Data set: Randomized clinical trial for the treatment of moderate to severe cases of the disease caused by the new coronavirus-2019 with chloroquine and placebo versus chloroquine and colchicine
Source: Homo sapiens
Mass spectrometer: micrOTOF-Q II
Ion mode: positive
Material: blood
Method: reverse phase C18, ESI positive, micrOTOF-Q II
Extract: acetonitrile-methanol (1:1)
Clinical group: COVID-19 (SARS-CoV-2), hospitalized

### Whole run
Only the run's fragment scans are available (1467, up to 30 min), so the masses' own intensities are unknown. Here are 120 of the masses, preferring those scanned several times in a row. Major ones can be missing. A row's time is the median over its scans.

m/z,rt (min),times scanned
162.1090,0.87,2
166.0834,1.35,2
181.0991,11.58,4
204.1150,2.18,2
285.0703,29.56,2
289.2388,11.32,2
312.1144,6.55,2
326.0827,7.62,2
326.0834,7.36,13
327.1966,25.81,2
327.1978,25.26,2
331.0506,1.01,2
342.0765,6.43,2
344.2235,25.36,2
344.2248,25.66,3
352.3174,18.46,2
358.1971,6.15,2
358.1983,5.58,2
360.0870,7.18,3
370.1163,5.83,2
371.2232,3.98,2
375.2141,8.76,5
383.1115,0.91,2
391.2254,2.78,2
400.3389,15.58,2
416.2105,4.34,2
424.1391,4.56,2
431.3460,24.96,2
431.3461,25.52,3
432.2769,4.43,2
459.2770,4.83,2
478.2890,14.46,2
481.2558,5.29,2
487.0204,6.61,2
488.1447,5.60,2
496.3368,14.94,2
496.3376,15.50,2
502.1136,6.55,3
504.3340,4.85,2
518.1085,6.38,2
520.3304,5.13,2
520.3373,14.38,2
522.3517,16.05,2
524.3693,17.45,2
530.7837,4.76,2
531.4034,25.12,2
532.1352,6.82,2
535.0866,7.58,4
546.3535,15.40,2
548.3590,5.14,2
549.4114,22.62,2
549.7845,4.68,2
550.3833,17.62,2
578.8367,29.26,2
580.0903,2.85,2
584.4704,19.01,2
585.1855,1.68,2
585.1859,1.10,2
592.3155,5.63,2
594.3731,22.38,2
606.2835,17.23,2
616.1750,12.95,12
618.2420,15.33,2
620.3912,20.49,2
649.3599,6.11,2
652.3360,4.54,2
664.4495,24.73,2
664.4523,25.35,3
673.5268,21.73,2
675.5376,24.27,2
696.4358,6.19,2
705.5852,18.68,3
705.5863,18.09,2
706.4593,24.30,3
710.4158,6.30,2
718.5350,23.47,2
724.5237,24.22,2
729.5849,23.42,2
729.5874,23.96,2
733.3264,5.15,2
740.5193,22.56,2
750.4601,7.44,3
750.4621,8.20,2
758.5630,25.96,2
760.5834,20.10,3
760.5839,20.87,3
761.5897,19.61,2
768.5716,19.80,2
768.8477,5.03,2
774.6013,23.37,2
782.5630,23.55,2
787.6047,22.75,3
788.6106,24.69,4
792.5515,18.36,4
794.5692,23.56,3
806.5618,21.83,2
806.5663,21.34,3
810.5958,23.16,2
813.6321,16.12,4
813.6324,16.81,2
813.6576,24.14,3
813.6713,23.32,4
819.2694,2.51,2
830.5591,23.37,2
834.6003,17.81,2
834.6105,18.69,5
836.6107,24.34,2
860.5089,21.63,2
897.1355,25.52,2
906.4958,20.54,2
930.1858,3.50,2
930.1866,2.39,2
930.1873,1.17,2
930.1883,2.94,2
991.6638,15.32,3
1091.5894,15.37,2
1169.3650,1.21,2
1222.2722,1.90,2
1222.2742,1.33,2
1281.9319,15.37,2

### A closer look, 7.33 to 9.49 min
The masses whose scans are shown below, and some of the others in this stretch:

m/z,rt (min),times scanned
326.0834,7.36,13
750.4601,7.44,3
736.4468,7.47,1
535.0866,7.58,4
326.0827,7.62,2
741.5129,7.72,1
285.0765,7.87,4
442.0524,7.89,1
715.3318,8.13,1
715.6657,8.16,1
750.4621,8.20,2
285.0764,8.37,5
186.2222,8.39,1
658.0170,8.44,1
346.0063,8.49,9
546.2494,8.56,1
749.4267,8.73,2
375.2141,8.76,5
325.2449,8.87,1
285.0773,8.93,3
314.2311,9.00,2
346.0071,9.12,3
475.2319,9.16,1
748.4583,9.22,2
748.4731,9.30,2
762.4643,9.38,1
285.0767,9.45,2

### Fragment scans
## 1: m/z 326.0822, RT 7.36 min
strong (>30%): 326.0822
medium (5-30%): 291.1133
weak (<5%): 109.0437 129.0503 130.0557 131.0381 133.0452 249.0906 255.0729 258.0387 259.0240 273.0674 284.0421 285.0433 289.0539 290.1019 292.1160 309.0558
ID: [M+H]+ of C18H13ClFN3; best candidate, uncertain: Midazolam, Cc1ncc2n1-c1ccc(Cl)cc1C(c1ccccc1F)=NC2. This scan alone may not settle the call. Confidence 0.58.
Fragment ions:
- 326.0822 C18H14ClFN3+ (precursor)
- 309.0558 C18H11ClFN2+ loss of NH3
- 133.0452 C9H6F+ loss of C9H8ClN3
- 131.0381 C5H8ClN2+ loss of C13H6FN
- 109.0437 C7H6F+
Ranked candidates for C18H13ClFN3 [M+H]+:
- 0.58 Midazolam, Cc1ncc2n1-c1ccc(Cl)cc1C(c1ccccc1F)=NC2
- 0.42 other

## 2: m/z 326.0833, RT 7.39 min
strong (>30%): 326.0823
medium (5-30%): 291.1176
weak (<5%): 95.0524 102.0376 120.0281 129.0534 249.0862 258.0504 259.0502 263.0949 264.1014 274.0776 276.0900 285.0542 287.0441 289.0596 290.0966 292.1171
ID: [M+H]+ of C18H13ClFN3; best candidate, uncertain: Midazolam, Cc1ncc2n1-c1ccc(Cl)cc1C(c1ccccc1F)=NC2.

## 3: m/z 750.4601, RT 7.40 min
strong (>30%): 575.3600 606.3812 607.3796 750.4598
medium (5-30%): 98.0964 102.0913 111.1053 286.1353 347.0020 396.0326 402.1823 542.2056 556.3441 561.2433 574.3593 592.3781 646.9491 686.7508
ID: Fragments with one fitting formula: 98.0964 C6H12N+.

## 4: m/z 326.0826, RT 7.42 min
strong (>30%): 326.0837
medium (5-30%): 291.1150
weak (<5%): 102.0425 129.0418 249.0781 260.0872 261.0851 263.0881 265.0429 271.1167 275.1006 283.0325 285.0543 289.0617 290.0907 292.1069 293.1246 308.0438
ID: [M+H]+ of C18H13ClFN3; best candidate, uncertain: Midazolam, Cc1ncc2n1-c1ccc(Cl)cc1C(c1ccccc1F)=NC2. Confidence 0.62.
Fragment ions:
- 326.0837 C18H14ClFN3+ (precursor)
- 260.0872 C18H11FN+ loss of H3ClN2
Ranked candidates for C18H13ClFN3 [M+H]+:
- 0.62 Midazolam, Cc1ncc2n1-c1ccc(Cl)cc1C(c1ccccc1F)=NC2
- 0.38 other

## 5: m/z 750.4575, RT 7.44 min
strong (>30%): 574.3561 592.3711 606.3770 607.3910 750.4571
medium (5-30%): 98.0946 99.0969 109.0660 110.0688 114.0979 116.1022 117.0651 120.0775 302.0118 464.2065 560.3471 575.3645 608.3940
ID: Fragments with one fitting formula: 109.0660 C7H9O+, 98.0946 C6H12N+.

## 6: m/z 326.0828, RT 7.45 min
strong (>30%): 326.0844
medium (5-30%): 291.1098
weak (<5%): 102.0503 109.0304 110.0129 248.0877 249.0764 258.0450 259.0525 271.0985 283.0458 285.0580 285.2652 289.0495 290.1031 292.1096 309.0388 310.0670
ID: Ion formula C18H14ClFN3+; adduct and structure open.

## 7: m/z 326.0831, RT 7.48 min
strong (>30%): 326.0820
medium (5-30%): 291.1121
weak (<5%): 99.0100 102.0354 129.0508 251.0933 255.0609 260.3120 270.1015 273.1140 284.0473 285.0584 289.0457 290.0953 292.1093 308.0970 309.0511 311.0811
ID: Ion formula C18H14ClFN3+; adduct and structure open.

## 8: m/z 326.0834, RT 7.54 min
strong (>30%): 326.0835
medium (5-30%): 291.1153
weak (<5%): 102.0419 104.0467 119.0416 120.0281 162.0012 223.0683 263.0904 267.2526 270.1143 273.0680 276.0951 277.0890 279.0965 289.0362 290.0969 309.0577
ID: [M+H]+ of C18H13ClFN3; best candidate, uncertain: Midazolam, Cc1ncc2n1-c1ccc(Cl)cc1C(c1ccccc1F)=NC2. Confidence 0.62.
Fragment ions:
- 326.0835 C18H14ClFN3+ (precursor)
- 309.0577 C18H11ClFN2+ loss of NH3
Ranked candidates for C18H13ClFN3 [M+H]+:
- 0.62 Midazolam, Cc1ncc2n1-c1ccc(Cl)cc1C(c1ccccc1F)=NC2
- 0.38 other

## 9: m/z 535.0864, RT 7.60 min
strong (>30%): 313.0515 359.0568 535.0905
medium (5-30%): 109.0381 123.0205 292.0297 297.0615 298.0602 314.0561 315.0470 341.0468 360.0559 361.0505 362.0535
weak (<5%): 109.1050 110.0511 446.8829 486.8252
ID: Best ion formula, uncertain: C24H21ClFN2O9+. Confidence 0.69.
Fragment ions:
- 535.0905 C24H21ClFN2O9+ (precursor)
- 360.0559 C22H12ClFNO+
- 109.0381 C5H5N2O+

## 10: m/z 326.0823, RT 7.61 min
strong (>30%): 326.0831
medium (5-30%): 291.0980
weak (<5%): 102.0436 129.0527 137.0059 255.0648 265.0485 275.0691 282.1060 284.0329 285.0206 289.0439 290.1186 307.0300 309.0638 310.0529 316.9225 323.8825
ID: Best ion formula, uncertain: C18H14ClFN3+. This scan alone may not settle the call.

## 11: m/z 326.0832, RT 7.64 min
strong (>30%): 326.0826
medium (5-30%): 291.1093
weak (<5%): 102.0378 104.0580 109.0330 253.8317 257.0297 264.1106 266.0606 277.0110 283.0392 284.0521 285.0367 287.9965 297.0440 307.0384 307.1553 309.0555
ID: Best ion formula, uncertain: C18H14ClFN3+.

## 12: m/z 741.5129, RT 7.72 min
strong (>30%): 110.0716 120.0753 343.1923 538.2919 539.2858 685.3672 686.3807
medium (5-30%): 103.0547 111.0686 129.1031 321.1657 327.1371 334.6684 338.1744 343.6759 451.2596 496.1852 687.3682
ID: Fragments with one fitting formula: 129.1031 C6H13N2O+, 103.0547 C8H7+.

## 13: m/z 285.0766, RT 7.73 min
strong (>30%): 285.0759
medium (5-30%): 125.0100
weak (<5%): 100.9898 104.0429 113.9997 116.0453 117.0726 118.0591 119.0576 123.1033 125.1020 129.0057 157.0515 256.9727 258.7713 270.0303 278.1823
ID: Best ion formula, uncertain: C16H14ClN2O+. This scan alone may not settle the call.

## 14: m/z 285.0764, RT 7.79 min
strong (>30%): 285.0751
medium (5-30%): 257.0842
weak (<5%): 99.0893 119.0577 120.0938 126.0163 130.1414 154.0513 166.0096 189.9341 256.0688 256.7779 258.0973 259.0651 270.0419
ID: Best ion formula, uncertain: C16H14ClN2O+. This scan alone may not settle the call.

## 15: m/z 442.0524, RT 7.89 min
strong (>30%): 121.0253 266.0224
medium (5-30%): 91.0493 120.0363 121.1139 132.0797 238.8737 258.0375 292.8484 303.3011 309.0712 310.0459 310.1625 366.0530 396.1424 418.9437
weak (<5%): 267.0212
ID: [M+H]+ of C16H15N3O10S; probably Tizoxanide glucuronide, O=C(Nc1ncc([N+](=O)[O-])s1)c1ccccc1OC1OC(C(=O)O)C(O)C(O)C1O or a near isomer. Confidence 0.72.
Fragment ions:
- 366.0530 C14H12N3O9+ loss of C2H4OS
- 309.0712 C13H13N2O7+ loss of C3H3NO3S
- 266.0224 C10H8N3O4S+ loss of C6H8O6
- 132.0797 C9H10N+
- 121.0253 C2H5N2O4+
- 91.0493 C2H7N2O2+

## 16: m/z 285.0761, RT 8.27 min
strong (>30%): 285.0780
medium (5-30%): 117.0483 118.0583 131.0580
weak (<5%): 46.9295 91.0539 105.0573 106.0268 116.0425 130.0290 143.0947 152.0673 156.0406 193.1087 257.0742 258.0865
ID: Not annotated.

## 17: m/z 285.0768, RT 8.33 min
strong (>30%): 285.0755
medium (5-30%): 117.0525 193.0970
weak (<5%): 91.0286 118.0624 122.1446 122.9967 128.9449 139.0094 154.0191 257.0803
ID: Best ion formula, uncertain: C16H14ClN2O+. This scan alone may not settle the call.

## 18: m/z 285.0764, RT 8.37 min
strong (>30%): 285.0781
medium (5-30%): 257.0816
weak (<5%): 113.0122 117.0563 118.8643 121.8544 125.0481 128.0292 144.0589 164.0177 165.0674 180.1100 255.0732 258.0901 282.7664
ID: Best ion formula, uncertain: C16H14ClN2O+. This scan alone may not settle the call.

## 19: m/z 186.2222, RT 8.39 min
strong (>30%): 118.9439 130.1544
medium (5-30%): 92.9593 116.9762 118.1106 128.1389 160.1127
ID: Best ion formula, uncertain: C12H28N+. Some main peaks are unassigned, so the spectrum may be mixed.

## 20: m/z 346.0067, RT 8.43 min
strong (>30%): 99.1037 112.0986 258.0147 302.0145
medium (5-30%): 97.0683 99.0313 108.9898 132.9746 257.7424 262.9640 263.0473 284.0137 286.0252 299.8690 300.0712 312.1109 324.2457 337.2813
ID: Ranked ion formulas (unconfirmed): C12H13ClN3O3S2+ 0.13.

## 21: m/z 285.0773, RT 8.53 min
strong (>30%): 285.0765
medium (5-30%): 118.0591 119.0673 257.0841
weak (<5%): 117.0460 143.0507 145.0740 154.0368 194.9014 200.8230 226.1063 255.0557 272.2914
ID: C16H14ClN2O+; most likely C16H13ClN2O as [M+H]+. No structure assigned.

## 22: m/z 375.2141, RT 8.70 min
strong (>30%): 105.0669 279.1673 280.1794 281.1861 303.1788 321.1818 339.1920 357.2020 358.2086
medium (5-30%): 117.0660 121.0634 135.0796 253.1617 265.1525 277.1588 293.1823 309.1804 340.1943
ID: [M+H]+ of C22H30O5; a weak lead is methylprednisolone, CC1CC2C(C(O)CC3(C)C2CCC3(O)C(=O)CO)C2(C)C=CC(=O)C=C12 or something close to it. Confidence 0.52.
Fragment ions:
- 357.2020 C22H29O4+ loss of H2O
- 339.1920 C22H27O3+ loss of 2 H2O
- 321.1818 C22H25O2+ loss of 3 H2O
- 281.1861 C20H25O+ loss of C2H6O4
- 277.1588 C20H21O+
- 135.0796 C9H11O+
- 121.0634 C8H9O+
Ranked candidates for C22H30O5 [M+H]+:
- 0.09 methylprednisolone, CC1CC2C(C(O)CC3(C)C2CCC3(O)C(=O)CO)C2(C)C=CC(=O)C=C12
- 0.08 CC1=CC(=O)C=C2CCC3C(C(O)CC4(C)C3CCC4(O)C(=O)CO)C12C
- 0.83 other

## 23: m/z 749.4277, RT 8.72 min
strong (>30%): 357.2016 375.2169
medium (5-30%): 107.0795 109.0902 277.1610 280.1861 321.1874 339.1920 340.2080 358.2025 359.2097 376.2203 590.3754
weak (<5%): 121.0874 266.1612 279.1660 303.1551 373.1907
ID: Elutes with scan 22, and together they fit one molecule, C22H30O5, as [M+H]+ there and [2M+H]+ here. Going by this scan only: Possibly a dimer of the ion at 375.2169. Fragments with one fitting formula: 107.0795 C3H11N2O2+. Ranked ion formulas (unconfirmed): C34H57N10O9+ 0.14. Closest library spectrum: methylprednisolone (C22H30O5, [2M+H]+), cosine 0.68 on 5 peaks; too weak to name it.

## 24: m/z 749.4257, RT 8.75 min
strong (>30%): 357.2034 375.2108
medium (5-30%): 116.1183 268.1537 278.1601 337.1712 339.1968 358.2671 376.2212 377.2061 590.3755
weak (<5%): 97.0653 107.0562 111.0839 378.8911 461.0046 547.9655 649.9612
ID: Comes out with scan 22, and the two masses fit one molecule, C22H30O5, as [M+H]+ there and [2M+H]+ here. The ion is then C44H61O10+.
Fragment ions:
- 377.2061 C25H29O3+
- 375.2108 C29H27+
- 357.2034 C22H29O4+
- 97.0653 C6H9O+

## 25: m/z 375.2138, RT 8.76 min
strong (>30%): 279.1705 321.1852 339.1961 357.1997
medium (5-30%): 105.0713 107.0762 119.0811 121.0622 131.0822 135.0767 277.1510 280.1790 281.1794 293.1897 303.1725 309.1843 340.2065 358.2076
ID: C22H31O5+; most likely C22H30O5 as [M+H]+. No structure assigned.

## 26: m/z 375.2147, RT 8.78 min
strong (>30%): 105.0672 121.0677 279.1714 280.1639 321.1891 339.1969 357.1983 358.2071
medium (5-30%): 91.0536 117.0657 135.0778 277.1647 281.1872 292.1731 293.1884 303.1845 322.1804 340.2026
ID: C22H31O5+; most likely C22H30O5 as [M+H]+. No structure assigned. Some main peaks are unassigned, so the spectrum may be mixed.

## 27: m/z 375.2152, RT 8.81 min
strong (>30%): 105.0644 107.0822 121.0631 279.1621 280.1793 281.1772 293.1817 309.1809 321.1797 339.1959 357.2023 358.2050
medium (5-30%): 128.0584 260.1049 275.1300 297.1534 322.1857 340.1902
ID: C22H31O5+; most likely C22H30O5 as [M+H]+. No structure assigned.

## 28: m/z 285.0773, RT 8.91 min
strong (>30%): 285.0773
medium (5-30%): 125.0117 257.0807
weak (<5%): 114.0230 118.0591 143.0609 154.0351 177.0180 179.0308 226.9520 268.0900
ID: Best ion formula, uncertain: C16H14ClN2O+. This scan alone may not settle the call.

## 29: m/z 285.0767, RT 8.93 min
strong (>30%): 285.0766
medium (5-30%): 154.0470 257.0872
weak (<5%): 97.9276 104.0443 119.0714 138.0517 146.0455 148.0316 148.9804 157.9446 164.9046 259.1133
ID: Best ion formula, uncertain: C16H14ClN2O+. This scan alone may not settle the call.

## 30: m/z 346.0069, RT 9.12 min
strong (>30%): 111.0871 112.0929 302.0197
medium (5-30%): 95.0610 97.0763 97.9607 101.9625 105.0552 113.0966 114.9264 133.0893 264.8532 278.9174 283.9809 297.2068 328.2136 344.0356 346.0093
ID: Mass differences fit CO2 to 302.0197. Fragments with one fitting formula: 97.0763 C5H9N2+, 95.0610 C5H7N2+.

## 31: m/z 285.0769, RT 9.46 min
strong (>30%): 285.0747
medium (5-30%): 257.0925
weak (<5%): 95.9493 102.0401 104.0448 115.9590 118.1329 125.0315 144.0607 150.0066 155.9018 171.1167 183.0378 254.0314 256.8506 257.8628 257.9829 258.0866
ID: Unknown.

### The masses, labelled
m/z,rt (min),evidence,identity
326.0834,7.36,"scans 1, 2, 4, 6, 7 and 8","tentatively Midazolam, C18H13ClFN3 [M+H]+"
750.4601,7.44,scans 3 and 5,unknown
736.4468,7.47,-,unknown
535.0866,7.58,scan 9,tentatively C24H21ClFN2O9+
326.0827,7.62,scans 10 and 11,tentatively C18H14ClFN3+
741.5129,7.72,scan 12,unknown
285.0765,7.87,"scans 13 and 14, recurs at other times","tentatively C16H14ClN2O+ (perhaps background, or a peak's tail)"
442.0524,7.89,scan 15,"likely Tizoxanide glucuronide or an isomer, C16H15N3O10S [M+H]+"
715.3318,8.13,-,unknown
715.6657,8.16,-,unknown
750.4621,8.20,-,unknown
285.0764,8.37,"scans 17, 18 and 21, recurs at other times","probably C16H13ClN2O [M+H]+ (perhaps background, or a peak's tail)"
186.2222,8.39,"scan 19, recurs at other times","tentatively C12H28N+ (the spectrum may be mixed) (perhaps background, or a peak's tail)"
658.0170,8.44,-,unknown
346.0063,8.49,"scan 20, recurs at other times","unknown (perhaps background, or a peak's tail)"
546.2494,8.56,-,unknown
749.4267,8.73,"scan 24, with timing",probably [2M+H]+ of the molecule that gives 375.2141 (tentatively methylprednisolone or an isomer)
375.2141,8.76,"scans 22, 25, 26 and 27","tentatively methylprednisolone or an isomer, C22H30O5 [M+H]+"
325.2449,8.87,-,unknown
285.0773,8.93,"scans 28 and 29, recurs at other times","tentatively C16H14ClN2O+ (perhaps background, or a peak's tail)"
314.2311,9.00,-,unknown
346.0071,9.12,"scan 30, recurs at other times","unknown (perhaps background, or a peak's tail)"
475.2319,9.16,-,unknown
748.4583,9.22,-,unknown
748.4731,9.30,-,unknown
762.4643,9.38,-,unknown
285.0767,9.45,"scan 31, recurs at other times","unknown (perhaps background, or a peak's tail)"

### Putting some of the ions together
- At 8.76 min, 2 masses probably come from one molecule, tentatively methylprednisolone or an isomer (C22H30O5): 375.2141 [M+H]+ and 749.4267 [2M+H]+.